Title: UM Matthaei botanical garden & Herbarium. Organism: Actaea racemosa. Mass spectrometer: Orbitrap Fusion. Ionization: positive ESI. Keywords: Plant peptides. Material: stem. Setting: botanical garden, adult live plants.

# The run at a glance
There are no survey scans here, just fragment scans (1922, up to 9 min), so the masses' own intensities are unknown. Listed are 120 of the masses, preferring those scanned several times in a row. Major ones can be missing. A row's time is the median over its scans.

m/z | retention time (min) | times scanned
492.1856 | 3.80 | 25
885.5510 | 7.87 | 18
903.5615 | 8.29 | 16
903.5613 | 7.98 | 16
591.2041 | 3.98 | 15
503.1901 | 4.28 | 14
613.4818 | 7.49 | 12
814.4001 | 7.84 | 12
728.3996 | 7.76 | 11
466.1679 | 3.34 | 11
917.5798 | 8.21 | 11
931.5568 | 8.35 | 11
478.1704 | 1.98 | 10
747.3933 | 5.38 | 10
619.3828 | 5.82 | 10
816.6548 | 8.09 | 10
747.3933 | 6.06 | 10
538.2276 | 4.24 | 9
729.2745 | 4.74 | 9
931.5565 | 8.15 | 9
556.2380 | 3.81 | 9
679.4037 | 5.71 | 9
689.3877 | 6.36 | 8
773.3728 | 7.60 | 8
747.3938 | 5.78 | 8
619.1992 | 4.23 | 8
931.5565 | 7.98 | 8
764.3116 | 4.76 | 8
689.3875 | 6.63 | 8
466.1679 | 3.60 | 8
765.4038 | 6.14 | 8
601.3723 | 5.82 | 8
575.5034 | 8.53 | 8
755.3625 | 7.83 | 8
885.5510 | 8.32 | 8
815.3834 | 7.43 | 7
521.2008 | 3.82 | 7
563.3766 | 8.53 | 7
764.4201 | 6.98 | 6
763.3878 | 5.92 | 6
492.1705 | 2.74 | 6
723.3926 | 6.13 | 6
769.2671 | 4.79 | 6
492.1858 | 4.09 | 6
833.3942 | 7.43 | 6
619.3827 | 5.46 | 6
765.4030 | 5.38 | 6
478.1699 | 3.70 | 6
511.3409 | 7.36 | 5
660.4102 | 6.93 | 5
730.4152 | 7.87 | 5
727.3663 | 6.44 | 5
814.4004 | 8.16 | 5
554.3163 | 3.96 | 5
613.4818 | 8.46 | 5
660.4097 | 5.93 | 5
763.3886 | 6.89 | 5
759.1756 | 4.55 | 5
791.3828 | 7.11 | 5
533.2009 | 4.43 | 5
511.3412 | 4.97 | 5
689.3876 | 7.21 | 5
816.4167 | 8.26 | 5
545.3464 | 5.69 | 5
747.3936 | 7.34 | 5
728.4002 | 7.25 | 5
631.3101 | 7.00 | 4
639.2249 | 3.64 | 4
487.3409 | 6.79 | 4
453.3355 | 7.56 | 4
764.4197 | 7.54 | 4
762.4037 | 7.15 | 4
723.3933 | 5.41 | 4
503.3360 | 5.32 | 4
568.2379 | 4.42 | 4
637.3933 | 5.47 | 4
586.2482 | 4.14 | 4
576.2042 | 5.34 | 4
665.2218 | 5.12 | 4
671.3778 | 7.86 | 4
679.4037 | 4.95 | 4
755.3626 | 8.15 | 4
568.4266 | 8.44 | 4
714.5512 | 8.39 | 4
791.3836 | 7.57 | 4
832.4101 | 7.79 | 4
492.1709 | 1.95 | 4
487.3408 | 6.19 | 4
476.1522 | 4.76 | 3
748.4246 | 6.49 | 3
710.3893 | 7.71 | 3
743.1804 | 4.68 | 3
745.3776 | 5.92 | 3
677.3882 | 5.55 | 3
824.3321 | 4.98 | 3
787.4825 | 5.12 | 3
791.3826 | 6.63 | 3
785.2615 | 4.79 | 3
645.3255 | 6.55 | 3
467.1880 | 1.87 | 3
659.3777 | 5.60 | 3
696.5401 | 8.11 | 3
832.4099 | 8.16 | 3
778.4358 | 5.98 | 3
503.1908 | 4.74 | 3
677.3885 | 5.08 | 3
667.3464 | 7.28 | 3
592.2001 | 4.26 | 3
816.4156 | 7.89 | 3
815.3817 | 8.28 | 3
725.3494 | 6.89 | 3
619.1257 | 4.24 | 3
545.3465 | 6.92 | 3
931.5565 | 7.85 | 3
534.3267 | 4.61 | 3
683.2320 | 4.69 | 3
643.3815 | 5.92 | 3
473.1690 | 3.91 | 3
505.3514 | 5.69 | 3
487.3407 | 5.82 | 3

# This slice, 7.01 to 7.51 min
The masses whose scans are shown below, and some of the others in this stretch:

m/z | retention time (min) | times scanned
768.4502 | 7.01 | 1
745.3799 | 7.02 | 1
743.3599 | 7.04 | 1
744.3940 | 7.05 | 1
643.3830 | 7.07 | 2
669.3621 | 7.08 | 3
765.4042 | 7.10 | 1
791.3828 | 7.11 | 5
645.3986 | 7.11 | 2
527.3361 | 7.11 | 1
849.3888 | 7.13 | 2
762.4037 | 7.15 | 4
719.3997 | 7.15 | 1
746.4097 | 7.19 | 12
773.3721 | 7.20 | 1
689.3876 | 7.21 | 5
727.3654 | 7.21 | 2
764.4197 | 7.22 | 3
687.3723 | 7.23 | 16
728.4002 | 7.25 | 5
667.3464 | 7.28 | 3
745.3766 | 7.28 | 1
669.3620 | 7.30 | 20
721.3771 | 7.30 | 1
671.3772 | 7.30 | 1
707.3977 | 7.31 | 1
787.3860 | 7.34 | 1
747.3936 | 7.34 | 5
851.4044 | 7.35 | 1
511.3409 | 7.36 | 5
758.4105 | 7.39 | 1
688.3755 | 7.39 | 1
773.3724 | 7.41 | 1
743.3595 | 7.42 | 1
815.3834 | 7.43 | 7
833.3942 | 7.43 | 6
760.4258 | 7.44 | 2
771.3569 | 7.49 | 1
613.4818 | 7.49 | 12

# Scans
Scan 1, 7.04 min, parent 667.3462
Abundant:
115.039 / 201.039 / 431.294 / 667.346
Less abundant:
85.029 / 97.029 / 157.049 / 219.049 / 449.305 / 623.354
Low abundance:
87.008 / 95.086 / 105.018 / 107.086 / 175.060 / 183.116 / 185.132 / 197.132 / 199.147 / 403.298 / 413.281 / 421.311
Tentative composition C36H52NaO10+.
Annotated peaks: 85.029 C4H5O2+; 87.008 C3H3O3+; 95.086 C7H11+; 97.029 C5H5O2+; 105.018 C3H5O4+; 107.086 C8H11+; 115.039 C5H7O3+; 157.049 C7H9O4+; 175.060 C7H11O5+; 183.116 C14H15+; 185.132 C14H17+; 197.132 C15H17+; 199.147 C15H19+; 201.039 C8H9O6+; 219.049 C8H11O7+; 413.281 C28H38NaO+; 421.311 C29H41O2+; 623.354 C35H52NaO8+ (loss of CO2); 667.346 C36H52NaO10+ precursor

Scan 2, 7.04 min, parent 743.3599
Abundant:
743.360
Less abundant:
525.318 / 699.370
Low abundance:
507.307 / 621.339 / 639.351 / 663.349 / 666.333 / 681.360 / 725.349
Mass differences fit H2O to 725.349, CO2 to 699.370. Candidate ion formulas, none certain: C44H52FO9+, score 0.66; C47H51O8+, score 0.29. If right, neutral C44H51FO9, [M+H]+. If C44H52FO9+: assigned ions: 725.349 C44H50FO8+, 699.370 C43H52FO7+, 681.360 C43H50FO6+, 663.349 C43H48FO5+, 621.339 C41H46FO4+, 507.307 C36H40FO+. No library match.

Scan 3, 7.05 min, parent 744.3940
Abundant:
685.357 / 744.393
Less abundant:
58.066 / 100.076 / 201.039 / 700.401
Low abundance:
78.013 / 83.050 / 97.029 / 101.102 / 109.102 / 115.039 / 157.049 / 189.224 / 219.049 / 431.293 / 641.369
By mass alone: 115.039 C5H7O3+, 109.102 C8H13+, 100.076 C5H10NO+, 97.029 C5H5O2+, 83.050 C5H7O+, 58.066 C3H8N+. Candidate ion formulas, none certain: C33H63NO15P+, score 0.26. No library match.

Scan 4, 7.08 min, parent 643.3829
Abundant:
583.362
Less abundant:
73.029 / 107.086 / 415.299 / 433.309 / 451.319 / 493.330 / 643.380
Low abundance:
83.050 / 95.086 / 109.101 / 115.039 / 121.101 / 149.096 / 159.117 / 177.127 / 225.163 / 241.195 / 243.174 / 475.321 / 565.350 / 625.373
Tentative composition C35H56NaO9+. This scan alone may not settle the call.
Annotated peaks: 73.029 C3H5O2+; 83.050 C5H7O+; 95.086 C7H11+; 107.086 C8H11+; 109.101 C8H13+; 115.039 C5H7O3+; 149.096 C10H13O+; 159.117 C12H15+; 177.127 C12H17O+; 225.163 C17H21+; 241.195 C18H25+; 243.174 C17H23O+; 415.299 C28H40NaO+; 433.309 C28H42NaO2+; 583.362 C33H52NaO7+ (loss of C2H4O2); 625.373 C35H54NaO8+ (loss of H2O); 643.380 C35H56NaO9+ precursor
Candidates for C35H56O9 [M+Na]+, with the chance of each: CC(=O)OC1CC2C3(C)CCC(OC(=O)CC(=O)O)C(C)(C)C3CCC2(C)C2(C)CCC(O)(C3(C)CCC(C(C)(C)O)O3)C12 (15%); none of these (85%)

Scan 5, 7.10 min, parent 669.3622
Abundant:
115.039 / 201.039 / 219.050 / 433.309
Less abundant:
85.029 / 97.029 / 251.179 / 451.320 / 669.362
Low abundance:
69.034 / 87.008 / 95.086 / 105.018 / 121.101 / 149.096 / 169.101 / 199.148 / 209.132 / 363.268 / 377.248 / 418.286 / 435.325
Tentative composition C36H54NaO10+. Another ion of the same compound would help confirm this.
Annotated peaks: 69.034 C4H5O+; 85.029 C4H5O2+; 87.008 C3H3O3+; 95.086 C7H11+; 97.029 C5H5O2+; 105.018 C3H5O4+; 115.039 C5H7O3+; 149.096 C10H13O+; 169.101 C13H13+; 201.039 C8H9O6+; 219.050 C8H11O7+; 251.179 C19H23+; 377.248 C26H33O2+; 669.362 C36H54NaO10+ precursor

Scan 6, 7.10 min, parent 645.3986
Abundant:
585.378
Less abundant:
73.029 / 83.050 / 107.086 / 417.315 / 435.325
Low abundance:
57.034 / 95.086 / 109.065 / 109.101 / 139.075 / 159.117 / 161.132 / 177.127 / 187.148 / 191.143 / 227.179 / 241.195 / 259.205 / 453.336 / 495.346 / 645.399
Mass differences fit C2H4O2 to 585.378. Candidate ion formulas, none certain: C37H57O9+, score 0.54. If right, neutral C37H56O9, [M+H]+. If C37H57O9+: peaks explained: 585.378 C35H53O7+, 495.346 C32H47O4+, 453.336 C30H45O3+, 435.325 C30H43O2+, 417.315 C30H41O+, 259.205 C18H27O+, 241.195 C18H25+, 227.179 C17H23+, 191.143 C13H19O+, 187.148 C14H19+, 177.127 C12H17O+, 161.132 C12H17+, 159.117 C12H15+, 139.075 C8H11O2+, 109.101 C8H13+, 109.065 C7H9O+, 107.086 C8H11+, 95.086 C7H11+, 83.050 C5H7O+, 73.029 C3H5O2+, 57.034 C3H5O+. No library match.

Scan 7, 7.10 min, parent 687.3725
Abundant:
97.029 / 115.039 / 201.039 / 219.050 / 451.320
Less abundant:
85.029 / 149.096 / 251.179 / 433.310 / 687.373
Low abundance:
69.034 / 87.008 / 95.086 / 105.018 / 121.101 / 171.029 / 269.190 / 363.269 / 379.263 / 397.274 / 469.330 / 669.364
Tentative composition C38H55O11+.
Annotated peaks: 69.034 C4H5O+; 85.029 C4H5O2+; 87.008 C3H3O3+; 95.086 C7H11+; 97.029 C5H5O2+; 105.018 C3H5O4+; 115.039 C5H7O3+; 149.096 C10H13O+; 171.029 C7H7O5+; 201.039 C8H9O6+; 219.050 C8H11O7+; 251.179 C19H23+; 269.190 C19H25O+; 363.269 C26H35O+; 379.263 C26H35O2+; 397.274 C26H37O3+; 433.310 C30H41O2+; 451.320 C30H43O3+; 469.330 C30H45O4+; 669.364 C38H53O10+ (loss of H2O); 687.373 C38H55O11+ precursor

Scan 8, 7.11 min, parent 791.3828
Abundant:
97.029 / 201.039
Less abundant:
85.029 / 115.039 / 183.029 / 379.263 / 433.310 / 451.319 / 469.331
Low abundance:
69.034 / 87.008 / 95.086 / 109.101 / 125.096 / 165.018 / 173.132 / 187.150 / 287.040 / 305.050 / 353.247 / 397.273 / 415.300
Tentative composition C39H60NaO15+. Another ion of the same compound would help confirm this.
Annotated peaks: 69.034 C4H5O+; 85.029 C4H5O2+; 87.008 C3H3O3+; 97.029 C5H5O2+; 109.101 C8H13+; 115.039 C5H7O3+; 165.018 C8H5O4+; 173.132 C13H17+; 183.029 C8H7O5+; 201.039 C8H9O6+; 287.040 C11H11O9+; 305.050 C11H13O10+; 379.263 C26H35O2+; 415.300 C30H39O+

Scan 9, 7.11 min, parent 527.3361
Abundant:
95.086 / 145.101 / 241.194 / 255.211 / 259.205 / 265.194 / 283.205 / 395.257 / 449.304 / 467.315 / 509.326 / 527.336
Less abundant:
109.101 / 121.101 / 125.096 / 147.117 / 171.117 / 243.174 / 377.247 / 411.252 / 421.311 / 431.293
Tentative composition C32H47O6+.
Annotated peaks: 95.086 C7H11+; 109.101 C8H13+; 145.101 C11H13+; 147.117 C11H15+; 171.117 C13H15+; 241.194 C18H25+; 243.174 C17H23O+; 255.211 C19H27+; 259.205 C18H27O+; 265.194 C20H25+; 283.205 C20H27O+; 377.247 C26H33O2+ (loss of C6H14O4); 395.257 C26H35O3+ (loss of C6H12O3); 411.252 C26H35O4+ (loss of C6H12O2); 421.311 C29H41O2+ (loss of C3H6O4); 431.293 C30H39O2+; 449.304 C30H41O3+ (loss of C2H6O3); 467.315 C30H43O4+ (loss of C2H4O2); 509.326 C32H45O5+ (loss of H2O); 527.336 C32H47O6+ precursor

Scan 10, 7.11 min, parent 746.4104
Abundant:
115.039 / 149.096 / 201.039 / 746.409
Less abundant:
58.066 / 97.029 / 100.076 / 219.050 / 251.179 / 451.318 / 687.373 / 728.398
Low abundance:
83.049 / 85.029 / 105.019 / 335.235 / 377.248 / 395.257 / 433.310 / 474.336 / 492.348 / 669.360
Tentative composition C40H60NO12+. Another ion of the same compound would help confirm this.
Annotated peaks: 58.066 C3H8N+; 83.049 C5H7O+; 85.029 C4H5O2+; 97.029 C5H5O2+; 100.076 C5H10NO+; 105.019 C3H5O4+; 115.039 C5H7O3+; 149.096 C10H13O+; 201.039 C8H9O6+; 219.050 C8H11O7+; 251.179 C19H23+; 377.248 C26H33O2+; 395.257 C26H35O3+; 433.310 C30H41O2+; 474.336 C32H44NO2+; 492.348 C32H46NO3+; 687.373 C38H55O11+ (loss of C2H5NO); 728.398 C40H58NO11+ (loss of H2O); 746.409 C40H60NO12+ precursor

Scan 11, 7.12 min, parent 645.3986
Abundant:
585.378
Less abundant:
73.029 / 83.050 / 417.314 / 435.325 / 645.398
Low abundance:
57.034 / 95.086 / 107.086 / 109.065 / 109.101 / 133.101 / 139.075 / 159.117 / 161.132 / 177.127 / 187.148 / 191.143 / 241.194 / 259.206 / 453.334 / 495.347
Mass differences fit C2H4O2 to 585.378. Candidate ion formulas, none certain: C37H57O9+, score 0.55. If right, neutral C37H56O9, [M+H]+. If C37H57O9+: assigned product ions: 585.378 C35H53O7+, 495.347 C32H47O4+, 453.334 C30H45O3+, 435.325 C30H43O2+, 417.314 C30H41O+, 259.206 C18H27O+, 241.194 C18H25+, 191.143 C13H19O+, 187.148 C14H19+, 177.127 C12H17O+, 161.132 C12H17+, 159.117 C12H15+, 139.075 C8H11O2+, 133.101 C10H13+, 109.101 C8H13+, 107.086 C8H11+, 95.086 C7H11+, 83.050 C5H7O+, 73.029 C3H5O2+, 57.034 C3H5O+. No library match.

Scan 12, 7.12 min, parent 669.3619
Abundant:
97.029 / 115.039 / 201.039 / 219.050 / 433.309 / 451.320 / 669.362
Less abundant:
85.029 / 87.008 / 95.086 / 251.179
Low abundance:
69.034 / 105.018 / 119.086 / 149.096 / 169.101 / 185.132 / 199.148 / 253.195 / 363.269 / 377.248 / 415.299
Candidate ion formulas, none certain: C38H53O10+, score 0.57. If right, neutral C38H52O10, [M+H]+. If C38H53O10+: peaks explained: 451.320 C30H43O3+, 433.309 C30H41O2+, 415.299 C30H39O+, 377.248 C26H33O2+, 363.269 C26H35O+, 253.195 C19H25+, 251.179 C19H23+, 219.050 C8H11O7+, 201.039 C8H9O6+, 199.148 C15H19+, 185.132 C14H17+, 169.101 C13H13+, 149.096 C10H13O+, 119.086 C9H11+, 115.039 C5H7O3+, 105.018 C3H5O4+, 97.029 C5H5O2+, 95.086 C7H11+, 87.008 C3H3O3+, 85.029 C4H5O2+, 69.034 C4H5O+. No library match.

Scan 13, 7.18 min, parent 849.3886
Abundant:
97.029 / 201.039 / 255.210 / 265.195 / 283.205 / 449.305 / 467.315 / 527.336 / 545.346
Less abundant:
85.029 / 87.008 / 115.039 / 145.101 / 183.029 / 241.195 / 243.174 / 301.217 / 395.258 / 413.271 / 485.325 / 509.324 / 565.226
By mass alone: 145.101 C11H13+, 115.039 C5H7O3+, 97.029 C5H5O2+, 87.008 C3H3O3+, 85.029 C4H5O2+. No formula scored well. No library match.

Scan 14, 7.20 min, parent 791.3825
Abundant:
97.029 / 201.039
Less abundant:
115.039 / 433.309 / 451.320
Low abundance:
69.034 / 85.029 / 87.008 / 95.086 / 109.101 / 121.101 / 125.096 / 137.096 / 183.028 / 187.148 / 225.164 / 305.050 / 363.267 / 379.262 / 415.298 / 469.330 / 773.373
By mass alone: 115.039 C5H7O3+, 97.029 C5H5O2+, 87.008 C3H3O3+, 85.029 C4H5O2+, 69.034 C4H5O+. No formula scored well. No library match.

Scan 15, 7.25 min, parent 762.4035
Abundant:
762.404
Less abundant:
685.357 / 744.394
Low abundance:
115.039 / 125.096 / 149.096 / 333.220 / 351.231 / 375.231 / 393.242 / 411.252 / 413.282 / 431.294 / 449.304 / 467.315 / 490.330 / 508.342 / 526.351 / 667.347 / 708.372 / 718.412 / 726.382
Mass differences fit H2O to 744.394, 2 H2O to 726.382, CO2 to 718.412, 3 H2O to 708.372. By mass alone: 115.039 C5H7O3+. No formula scored well. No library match.

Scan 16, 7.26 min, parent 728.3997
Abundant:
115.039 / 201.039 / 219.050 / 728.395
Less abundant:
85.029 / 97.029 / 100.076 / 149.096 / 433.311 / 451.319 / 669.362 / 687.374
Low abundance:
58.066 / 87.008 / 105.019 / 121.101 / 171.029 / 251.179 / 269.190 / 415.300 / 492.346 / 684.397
Tentative composition C40H58NO11+. Another ion of the same compound would help confirm this.
Annotated peaks: 58.066 C3H8N+; 85.029 C4H5O2+; 87.008 C3H3O3+; 97.029 C5H5O2+; 100.076 C5H10NO+; 105.019 C3H5O4+; 115.039 C5H7O3+; 149.096 C10H13O+; 171.029 C7H7O5+; 201.039 C8H9O6+; 219.050 C8H11O7+; 251.179 C19H23+; 269.190 C19H25O+; 415.300 C30H39O+; 433.311 C30H41O2+; 451.319 C30H43O3+; 669.362 C38H53O10+ (loss of C2H5NO); 687.374 C38H55O11+ (loss of C2H3N); 728.395 C40H58NO11+ precursor

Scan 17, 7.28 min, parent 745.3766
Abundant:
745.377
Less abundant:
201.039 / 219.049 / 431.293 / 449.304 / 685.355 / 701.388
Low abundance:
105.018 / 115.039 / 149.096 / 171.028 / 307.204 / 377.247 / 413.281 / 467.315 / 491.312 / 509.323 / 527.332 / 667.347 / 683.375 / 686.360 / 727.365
Mass differences fit H2O to 727.365, CO2 to 701.388, C2H4O2 to 685.355. Candidate ion formulas, none certain: C42H51F2N4O6+, score 0.78. If right, neutral C42H50F2N4O6, [M+H]+. If C42H51F2N4O6+: assigned ions: 727.365 C42H49F2N4O5+, 701.388 C41H51F2N4O4+, 685.355 C40H47F2N4O4+, 683.375 C41H49F2N4O3+, 201.039 C8H9O6+, 171.028 C7H7O5+, 149.096 C10H13O+, 115.039 C5H7O3+, 105.018 C3H5O4+. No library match.

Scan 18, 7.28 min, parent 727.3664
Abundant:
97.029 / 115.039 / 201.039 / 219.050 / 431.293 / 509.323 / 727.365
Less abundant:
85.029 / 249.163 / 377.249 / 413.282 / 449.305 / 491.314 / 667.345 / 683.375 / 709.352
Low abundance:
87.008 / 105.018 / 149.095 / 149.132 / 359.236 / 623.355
Tentative composition C38H56NaO12+. Another ion of the same compound would help confirm this.
Annotated peaks: 85.029 C4H5O2+; 87.008 C3H3O3+; 97.029 C5H5O2+; 105.018 C3H5O4+; 115.039 C5H7O3+; 149.095 C10H13O+; 149.132 C11H17+; 201.039 C8H9O6+; 219.050 C8H11O7+; 377.249 C26H33O2+; 413.282 C28H38NaO+; 509.323 C30H46NaO5+; 623.355 C35H52NaO8+ (loss of C3H4O4); 667.345 C36H52NaO10+ (loss of C2H4O2); 683.375 C37H56NaO10+ (loss of CO2); 727.365 C38H56NaO12+ precursor

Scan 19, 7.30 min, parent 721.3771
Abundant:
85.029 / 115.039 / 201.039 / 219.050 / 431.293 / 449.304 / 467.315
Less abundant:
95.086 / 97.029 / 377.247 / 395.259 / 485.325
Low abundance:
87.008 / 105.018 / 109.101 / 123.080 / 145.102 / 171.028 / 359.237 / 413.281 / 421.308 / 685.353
Tentative composition C38H57O13+.
Annotated peaks: 85.029 C4H5O2+; 87.008 C3H3O3+; 95.086 C7H11+; 97.029 C5H5O2+; 105.018 C3H5O4+; 109.101 C8H13+; 115.039 C5H7O3+; 123.080 C8H11O+; 145.102 C11H13+; 171.028 C7H7O5+; 201.039 C8H9O6+; 219.050 C8H11O7+; 359.237 C26H31O+; 377.247 C26H33O2+; 395.259 C26H35O3+; 431.293 C30H39O2+; 449.304 C30H41O3+; 467.315 C30H43O4+; 485.325 C30H45O5+

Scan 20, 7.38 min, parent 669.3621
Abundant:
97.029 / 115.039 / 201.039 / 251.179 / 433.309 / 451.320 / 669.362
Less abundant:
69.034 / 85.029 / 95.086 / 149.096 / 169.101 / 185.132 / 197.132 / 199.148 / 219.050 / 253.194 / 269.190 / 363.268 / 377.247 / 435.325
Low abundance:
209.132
Candidate ion formulas, none certain: C38H53O10+, score 0.59; C31H58O13P+, score 0.14. If right, neutral C38H52O10, [M+H]+. If C38H53O10+: assigned product ions: 451.320 C30H43O3+, 435.325 C30H43O2+, 433.309 C30H41O2+, 377.247 C26H33O2+, 363.268 C26H35O+, 269.190 C19H25O+, 253.194 C19H25+, 251.179 C19H23+, 219.050 C8H11O7+, 209.132 C16H17+, 201.039 C8H9O6+, 199.148 C15H19+, 197.132 C15H17+, 185.132 C14H17+, 169.101 C13H13+, 149.096 C10H13O+, 115.039 C5H7O3+, 97.029 C5H5O2+, 95.086 C7H11+, 85.029 C4H5O2+, 69.034 C4H5O+. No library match.

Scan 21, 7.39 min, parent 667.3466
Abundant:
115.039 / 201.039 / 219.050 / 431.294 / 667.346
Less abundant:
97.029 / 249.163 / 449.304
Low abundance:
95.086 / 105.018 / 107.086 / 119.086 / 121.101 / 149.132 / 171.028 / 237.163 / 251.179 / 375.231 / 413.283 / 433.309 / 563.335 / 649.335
Tentative composition C36H52NaO10+.
Annotated peaks: 97.029 C5H5O2+; 105.018 C3H5O4+; 107.086 C8H11+; 115.039 C5H7O3+; 149.132 C11H17+; 201.039 C8H9O6+; 219.050 C8H11O7+; 237.163 C18H21+; 249.163 C19H21+; 251.179 C19H23+; 667.346 C36H52NaO10+ precursor

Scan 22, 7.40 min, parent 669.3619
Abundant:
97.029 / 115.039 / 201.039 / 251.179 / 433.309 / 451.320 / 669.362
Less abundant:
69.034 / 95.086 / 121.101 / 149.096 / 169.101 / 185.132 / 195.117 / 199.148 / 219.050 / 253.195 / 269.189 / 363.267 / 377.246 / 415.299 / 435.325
Candidate ion formulas, none certain: C38H53O10+, score 0.59; C31H58O13P+, score 0.23. If right, neutral C38H52O10, [M+H]+. If C38H53O10+: assigned product ions: 451.320 C30H43O3+, 435.325 C30H43O2+, 433.309 C30H41O2+, 415.299 C30H39O+, 377.246 C26H33O2+, 363.267 C26H35O+, 269.189 C19H25O+, 253.195 C19H25+, 251.179 C19H23+, 219.050 C8H11O7+, 201.039 C8H9O6+, 199.148 C15H19+, 195.117 C15H15+, 185.132 C14H17+, 169.101 C13H13+, 149.096 C10H13O+, 115.039 C5H7O3+, 97.029 C5H5O2+, 95.086 C7H11+, 69.034 C4H5O+. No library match.

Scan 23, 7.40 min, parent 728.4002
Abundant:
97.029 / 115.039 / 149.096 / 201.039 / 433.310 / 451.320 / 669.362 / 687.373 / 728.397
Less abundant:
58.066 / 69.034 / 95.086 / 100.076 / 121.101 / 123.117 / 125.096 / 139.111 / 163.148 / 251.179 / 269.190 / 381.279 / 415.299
Tentative composition C40H58NO11+. Another ion of the same compound would help confirm this.
Annotated peaks: 58.066 C3H8N+; 69.034 C4H5O+; 95.086 C7H11+; 97.029 C5H5O2+; 100.076 C5H10NO+; 115.039 C5H7O3+; 123.117 C9H15+; 139.111 C9H15O+; 149.096 C10H13O+; 163.148 C12H19+; 201.039 C8H9O6+; 251.179 C19H23+; 269.190 C19H25O+; 381.279 C26H37O2+; 415.299 C30H39O+; 433.310 C30H41O2+; 451.320 C30H43O3+; 669.362 C38H53O10+ (loss of C2H5NO); 687.373 C38H55O11+ (loss of C2H3N); 728.397 C40H58NO11+ precursor

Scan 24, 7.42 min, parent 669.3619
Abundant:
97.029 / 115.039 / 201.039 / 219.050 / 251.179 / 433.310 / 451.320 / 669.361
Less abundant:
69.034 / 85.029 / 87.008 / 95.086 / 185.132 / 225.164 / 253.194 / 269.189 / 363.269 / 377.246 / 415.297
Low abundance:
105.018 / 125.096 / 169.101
By mass alone: 169.101 C13H13+, 115.039 C5H7O3+, 105.018 C3H5O4+, 97.029 C5H5O2+, 95.086 C7H11+, 87.008 C3H3O3+, 85.029 C4H5O2+, 69.034 C4H5O+. Candidate ion formulas, none certain: C31H58O13P+, score 0.22. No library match.

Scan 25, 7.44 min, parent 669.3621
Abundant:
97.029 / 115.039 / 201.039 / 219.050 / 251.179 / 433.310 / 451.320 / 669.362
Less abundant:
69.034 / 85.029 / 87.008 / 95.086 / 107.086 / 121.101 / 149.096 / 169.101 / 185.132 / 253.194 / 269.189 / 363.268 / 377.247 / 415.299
Candidate ion formulas, none certain: C38H53O10+, score 0.58; C31H58O13P+, score 0.21. If right, neutral C38H52O10, [M+H]+. If C38H53O10+: peaks explained: 451.320 C30H43O3+, 433.310 C30H41O2+, 415.299 C30H39O+, 377.247 C26H33O2+, 363.268 C26H35O+, 269.189 C19H25O+, 253.194 C19H25+, 251.179 C19H23+, 219.050 C8H11O7+, 201.039 C8H9O6+, 185.132 C14H17+, 169.101 C13H13+, 149.096 C10H13O+, 115.039 C5H7O3+, 107.086 C8H11+, 97.029 C5H5O2+, 95.086 C7H11+, 87.008 C3H3O3+, 85.029 C4H5O2+, 69.034 C4H5O+. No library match.

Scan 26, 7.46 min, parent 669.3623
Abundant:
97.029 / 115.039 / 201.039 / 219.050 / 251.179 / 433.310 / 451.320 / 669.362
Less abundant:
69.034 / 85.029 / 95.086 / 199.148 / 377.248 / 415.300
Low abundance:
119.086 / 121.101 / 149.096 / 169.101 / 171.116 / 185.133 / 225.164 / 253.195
Candidate ion formulas, none certain: C38H53O10+, score 0.66. If right, neutral C38H52O10, [M+H]+. If C38H53O10+: fragment formulas: 451.320 C30H43O3+, 433.310 C30H41O2+, 415.300 C30H39O+, 377.248 C26H33O2+, 253.195 C19H25+, 251.179 C19H23+, 225.164 C17H21+, 219.050 C8H11O7+, 201.039 C8H9O6+, 199.148 C15H19+, 185.133 C14H17+, 171.116 C13H15+, 169.101 C13H13+, 149.096 C10H13O+, 119.086 C9H11+, 115.039 C5H7O3+, 97.029 C5H5O2+, 95.086 C7H11+, 85.029 C4H5O2+, 69.034 C4H5O+. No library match.

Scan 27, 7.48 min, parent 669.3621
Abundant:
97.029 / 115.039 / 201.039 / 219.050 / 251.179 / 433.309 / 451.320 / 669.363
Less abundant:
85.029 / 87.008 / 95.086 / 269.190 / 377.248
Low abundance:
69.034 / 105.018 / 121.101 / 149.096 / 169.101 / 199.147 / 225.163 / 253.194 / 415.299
Candidate ion formulas, none certain: C38H53O10+, score 0.58. If right, neutral C38H52O10, [M+H]+. If C38H53O10+: assigned ions: 451.320 C30H43O3+, 433.309 C30H41O2+, 415.299 C30H39O+, 377.248 C26H33O2+, 269.190 C19H25O+, 253.194 C19H25+, 251.179 C19H23+, 225.163 C17H21+, 219.050 C8H11O7+, 201.039 C8H9O6+, 199.147 C15H19+, 169.101 C13H13+, 149.096 C10H13O+, 115.039 C5H7O3+, 105.018 C3H5O4+, 97.029 C5H5O2+, 95.086 C7H11+, 87.008 C3H3O3+, 85.029 C4H5O2+, 69.034 C4H5O+. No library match.

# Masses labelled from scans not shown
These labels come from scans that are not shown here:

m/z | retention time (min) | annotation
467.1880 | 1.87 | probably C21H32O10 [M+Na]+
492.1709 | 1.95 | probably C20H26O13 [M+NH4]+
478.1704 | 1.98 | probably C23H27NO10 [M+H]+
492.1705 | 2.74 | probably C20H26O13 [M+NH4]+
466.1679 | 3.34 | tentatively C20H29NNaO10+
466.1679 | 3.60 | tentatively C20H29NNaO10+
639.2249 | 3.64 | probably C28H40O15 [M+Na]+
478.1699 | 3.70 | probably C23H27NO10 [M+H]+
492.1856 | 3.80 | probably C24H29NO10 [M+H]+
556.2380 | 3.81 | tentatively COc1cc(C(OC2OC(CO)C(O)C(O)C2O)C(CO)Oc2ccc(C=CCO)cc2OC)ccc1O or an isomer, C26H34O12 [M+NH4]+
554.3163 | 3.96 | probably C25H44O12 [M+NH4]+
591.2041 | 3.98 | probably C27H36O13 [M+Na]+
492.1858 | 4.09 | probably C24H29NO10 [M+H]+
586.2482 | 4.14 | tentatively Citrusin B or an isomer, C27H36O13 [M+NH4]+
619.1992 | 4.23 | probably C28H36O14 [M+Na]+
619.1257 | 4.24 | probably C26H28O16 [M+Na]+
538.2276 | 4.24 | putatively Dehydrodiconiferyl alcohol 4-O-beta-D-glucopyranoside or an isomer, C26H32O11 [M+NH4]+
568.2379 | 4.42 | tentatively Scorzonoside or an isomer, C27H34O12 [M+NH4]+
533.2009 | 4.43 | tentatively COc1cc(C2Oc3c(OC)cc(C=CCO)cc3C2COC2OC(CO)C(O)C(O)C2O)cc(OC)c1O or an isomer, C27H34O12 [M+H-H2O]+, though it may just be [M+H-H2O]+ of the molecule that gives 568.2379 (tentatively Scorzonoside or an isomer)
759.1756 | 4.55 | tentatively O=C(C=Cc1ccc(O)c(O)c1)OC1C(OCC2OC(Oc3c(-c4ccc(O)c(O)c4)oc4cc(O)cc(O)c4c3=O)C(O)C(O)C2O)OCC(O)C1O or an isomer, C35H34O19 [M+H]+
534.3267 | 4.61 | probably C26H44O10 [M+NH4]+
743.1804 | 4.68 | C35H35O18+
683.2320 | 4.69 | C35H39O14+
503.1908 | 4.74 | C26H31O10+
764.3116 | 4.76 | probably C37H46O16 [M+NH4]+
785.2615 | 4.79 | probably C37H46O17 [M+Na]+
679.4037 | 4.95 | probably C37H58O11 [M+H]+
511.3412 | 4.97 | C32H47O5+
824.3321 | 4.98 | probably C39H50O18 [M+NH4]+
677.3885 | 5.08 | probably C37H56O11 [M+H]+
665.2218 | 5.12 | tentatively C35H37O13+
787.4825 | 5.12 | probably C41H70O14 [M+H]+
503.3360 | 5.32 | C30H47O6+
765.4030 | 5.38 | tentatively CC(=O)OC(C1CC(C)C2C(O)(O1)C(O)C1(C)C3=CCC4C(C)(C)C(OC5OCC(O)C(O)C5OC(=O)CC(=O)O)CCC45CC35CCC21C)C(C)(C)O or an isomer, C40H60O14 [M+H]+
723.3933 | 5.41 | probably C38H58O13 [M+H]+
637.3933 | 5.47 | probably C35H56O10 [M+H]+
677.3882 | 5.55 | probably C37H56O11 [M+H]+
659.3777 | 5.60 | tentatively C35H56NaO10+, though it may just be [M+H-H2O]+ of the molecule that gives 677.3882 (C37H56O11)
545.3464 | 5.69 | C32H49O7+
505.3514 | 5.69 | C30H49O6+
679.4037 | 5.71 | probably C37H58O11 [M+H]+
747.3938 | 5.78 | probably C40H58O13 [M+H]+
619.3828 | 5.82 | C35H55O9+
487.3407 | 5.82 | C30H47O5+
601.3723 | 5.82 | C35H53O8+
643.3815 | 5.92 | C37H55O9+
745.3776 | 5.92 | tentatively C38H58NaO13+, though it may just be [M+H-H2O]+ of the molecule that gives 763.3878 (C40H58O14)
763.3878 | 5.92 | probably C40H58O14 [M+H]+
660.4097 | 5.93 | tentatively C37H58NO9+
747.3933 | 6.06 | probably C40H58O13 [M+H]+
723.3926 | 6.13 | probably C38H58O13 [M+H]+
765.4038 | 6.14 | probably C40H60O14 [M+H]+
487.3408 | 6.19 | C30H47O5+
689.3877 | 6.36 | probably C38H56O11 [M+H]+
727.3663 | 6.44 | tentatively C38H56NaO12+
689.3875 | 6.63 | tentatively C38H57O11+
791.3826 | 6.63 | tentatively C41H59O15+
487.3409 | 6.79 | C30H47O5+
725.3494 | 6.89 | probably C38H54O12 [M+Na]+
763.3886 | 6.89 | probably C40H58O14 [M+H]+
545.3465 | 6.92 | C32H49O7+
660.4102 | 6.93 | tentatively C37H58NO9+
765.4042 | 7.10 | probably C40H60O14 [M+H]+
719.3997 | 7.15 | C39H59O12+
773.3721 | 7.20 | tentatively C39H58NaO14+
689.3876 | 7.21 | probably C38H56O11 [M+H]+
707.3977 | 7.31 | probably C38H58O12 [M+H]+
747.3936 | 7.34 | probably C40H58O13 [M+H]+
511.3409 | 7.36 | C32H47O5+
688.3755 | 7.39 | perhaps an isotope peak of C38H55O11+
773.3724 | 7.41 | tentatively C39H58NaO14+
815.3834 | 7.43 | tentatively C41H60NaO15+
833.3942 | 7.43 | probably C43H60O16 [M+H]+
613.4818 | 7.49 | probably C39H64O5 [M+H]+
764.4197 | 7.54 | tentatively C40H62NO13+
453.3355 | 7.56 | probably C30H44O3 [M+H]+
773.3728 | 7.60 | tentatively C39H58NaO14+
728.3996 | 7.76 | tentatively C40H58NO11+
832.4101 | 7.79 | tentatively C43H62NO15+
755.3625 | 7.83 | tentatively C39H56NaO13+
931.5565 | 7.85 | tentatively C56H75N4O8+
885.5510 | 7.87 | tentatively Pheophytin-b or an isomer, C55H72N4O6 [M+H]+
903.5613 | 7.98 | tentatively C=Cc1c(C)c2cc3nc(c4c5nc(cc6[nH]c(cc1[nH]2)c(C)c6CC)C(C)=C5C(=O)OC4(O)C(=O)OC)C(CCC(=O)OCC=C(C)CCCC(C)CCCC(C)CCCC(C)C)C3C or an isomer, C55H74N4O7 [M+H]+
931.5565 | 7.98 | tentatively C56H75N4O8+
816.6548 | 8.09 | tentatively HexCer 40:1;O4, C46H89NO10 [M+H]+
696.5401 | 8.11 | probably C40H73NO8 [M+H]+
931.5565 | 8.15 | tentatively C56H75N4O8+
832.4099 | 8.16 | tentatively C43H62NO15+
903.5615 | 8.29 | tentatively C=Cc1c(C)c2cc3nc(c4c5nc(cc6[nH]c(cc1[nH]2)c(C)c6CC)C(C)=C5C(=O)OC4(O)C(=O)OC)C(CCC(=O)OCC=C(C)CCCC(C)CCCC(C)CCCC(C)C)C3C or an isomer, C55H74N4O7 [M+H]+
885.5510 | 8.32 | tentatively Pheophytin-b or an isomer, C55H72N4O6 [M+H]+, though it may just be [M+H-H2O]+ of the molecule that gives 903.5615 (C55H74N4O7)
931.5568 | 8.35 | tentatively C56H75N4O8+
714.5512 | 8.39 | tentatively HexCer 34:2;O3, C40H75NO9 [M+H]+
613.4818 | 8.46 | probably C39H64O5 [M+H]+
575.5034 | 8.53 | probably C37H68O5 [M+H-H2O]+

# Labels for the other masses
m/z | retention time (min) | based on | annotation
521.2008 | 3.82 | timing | probably [M+H-H2O]+ of the molecule that gives 556.2380 (C26H34O12)
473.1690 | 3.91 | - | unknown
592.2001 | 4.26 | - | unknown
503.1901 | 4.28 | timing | probably [M+H-H2O]+ of the molecule that gives 538.2276 (C26H32O11)
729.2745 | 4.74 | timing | probably [M+H-H2O]+ of the molecule that gives 764.3116 (C37H46O16)
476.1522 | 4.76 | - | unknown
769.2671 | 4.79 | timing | probably [M+Na]+ of the molecule that gives 764.3116 (C37H46O16)
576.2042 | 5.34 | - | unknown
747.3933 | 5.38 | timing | probably [M+H-H2O]+ of the molecule that gives 765.4030 (C40H60O14)
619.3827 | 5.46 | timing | probably [M+H-H2O]+ of the molecule that gives 637.3933 (C35H56O10)
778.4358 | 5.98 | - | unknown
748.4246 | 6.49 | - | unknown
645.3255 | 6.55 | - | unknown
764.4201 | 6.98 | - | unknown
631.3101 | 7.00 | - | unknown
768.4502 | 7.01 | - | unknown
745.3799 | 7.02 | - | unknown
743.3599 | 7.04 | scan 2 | unknown
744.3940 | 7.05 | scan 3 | unknown
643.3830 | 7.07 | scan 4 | tentatively C35H56NaO9+
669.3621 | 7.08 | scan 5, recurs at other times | tentatively C36H54NaO10+ (perhaps background, or a peak's tail)
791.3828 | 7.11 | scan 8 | tentatively C39H60NaO15+
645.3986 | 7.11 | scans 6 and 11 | unknown
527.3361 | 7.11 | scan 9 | tentatively C32H47O6+
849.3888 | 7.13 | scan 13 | unknown
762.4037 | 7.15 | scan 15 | unknown
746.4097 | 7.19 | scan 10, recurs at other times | tentatively C40H60NO12+ (perhaps background, or a peak's tail)
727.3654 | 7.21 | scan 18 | tentatively C38H56NaO12+
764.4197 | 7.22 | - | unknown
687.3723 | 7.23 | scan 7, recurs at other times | tentatively C38H55O11+ (perhaps background, or a peak's tail)
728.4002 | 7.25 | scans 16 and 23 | tentatively C40H58NO11+
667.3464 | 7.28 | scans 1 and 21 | tentatively C36H52NaO10+
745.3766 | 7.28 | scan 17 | unknown
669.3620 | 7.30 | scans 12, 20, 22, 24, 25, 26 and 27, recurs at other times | unknown (perhaps background, or a peak's tail)
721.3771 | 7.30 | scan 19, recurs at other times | tentatively C38H57O13+ (perhaps background, or a peak's tail)
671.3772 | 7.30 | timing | probably [M+H-2H2O]+ of the molecule that gives 707.3977 (C38H58O12)
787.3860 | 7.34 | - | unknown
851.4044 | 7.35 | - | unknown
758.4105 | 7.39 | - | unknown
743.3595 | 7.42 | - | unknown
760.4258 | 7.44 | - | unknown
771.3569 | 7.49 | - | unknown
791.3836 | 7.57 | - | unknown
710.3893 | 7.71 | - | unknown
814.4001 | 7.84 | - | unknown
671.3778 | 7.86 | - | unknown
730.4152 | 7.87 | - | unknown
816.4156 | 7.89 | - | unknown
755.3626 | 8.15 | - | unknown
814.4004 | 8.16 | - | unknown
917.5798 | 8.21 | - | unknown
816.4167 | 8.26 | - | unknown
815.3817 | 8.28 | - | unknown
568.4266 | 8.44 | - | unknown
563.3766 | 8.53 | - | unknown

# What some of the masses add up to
- At 3.81 min, 2 masses probably come from one molecule, tentatively COc1cc(C(OC2OC(CO)C(O)C(O)C2O)C(CO)Oc2ccc(C=CCO)cc2OC)ccc1O or an isomer (C26H34O12): 556.2380 [M+NH4]+ and 521.2008 [M+H-H2O]+.
- At 4.24 min, 2 masses probably come from one molecule, putatively Dehydrodiconiferyl alcohol 4-O-beta-D-glucopyranoside or an isomer (C26H32O11): 538.2276 [M+NH4]+ and 503.1901 [M+H-H2O]+.
- At 4.76 min, 3 masses probably come from one molecule, C37H46O16: 764.3116 [M+NH4]+, 769.2671 [M+Na]+ and 729.2745 [M+H-H2O]+.
- At 5.38 min, 2 masses probably come from one molecule, tentatively CC(=O)OC(C1CC(C)C2C(O)(O1)C(O)C1(C)C3=CCC4C(C)(C)C(OC5OCC(O)C(O)C5OC(=O)CC(=O)O)CCC45CC35CCC21C)C(C)(C)O or an isomer (C40H60O14): 765.4030 [M+H]+ and 747.3933 [M+H-H2O]+.
- At 5.47 min, 2 masses probably come from one molecule, C35H56O10: 637.3933 [M+H]+ and 619.3827 [M+H-H2O]+.
- At 7.31 min, 2 masses probably come from one molecule, C38H58O12: 707.3977 [M+H]+ and 671.3772 [M+H-2H2O]+.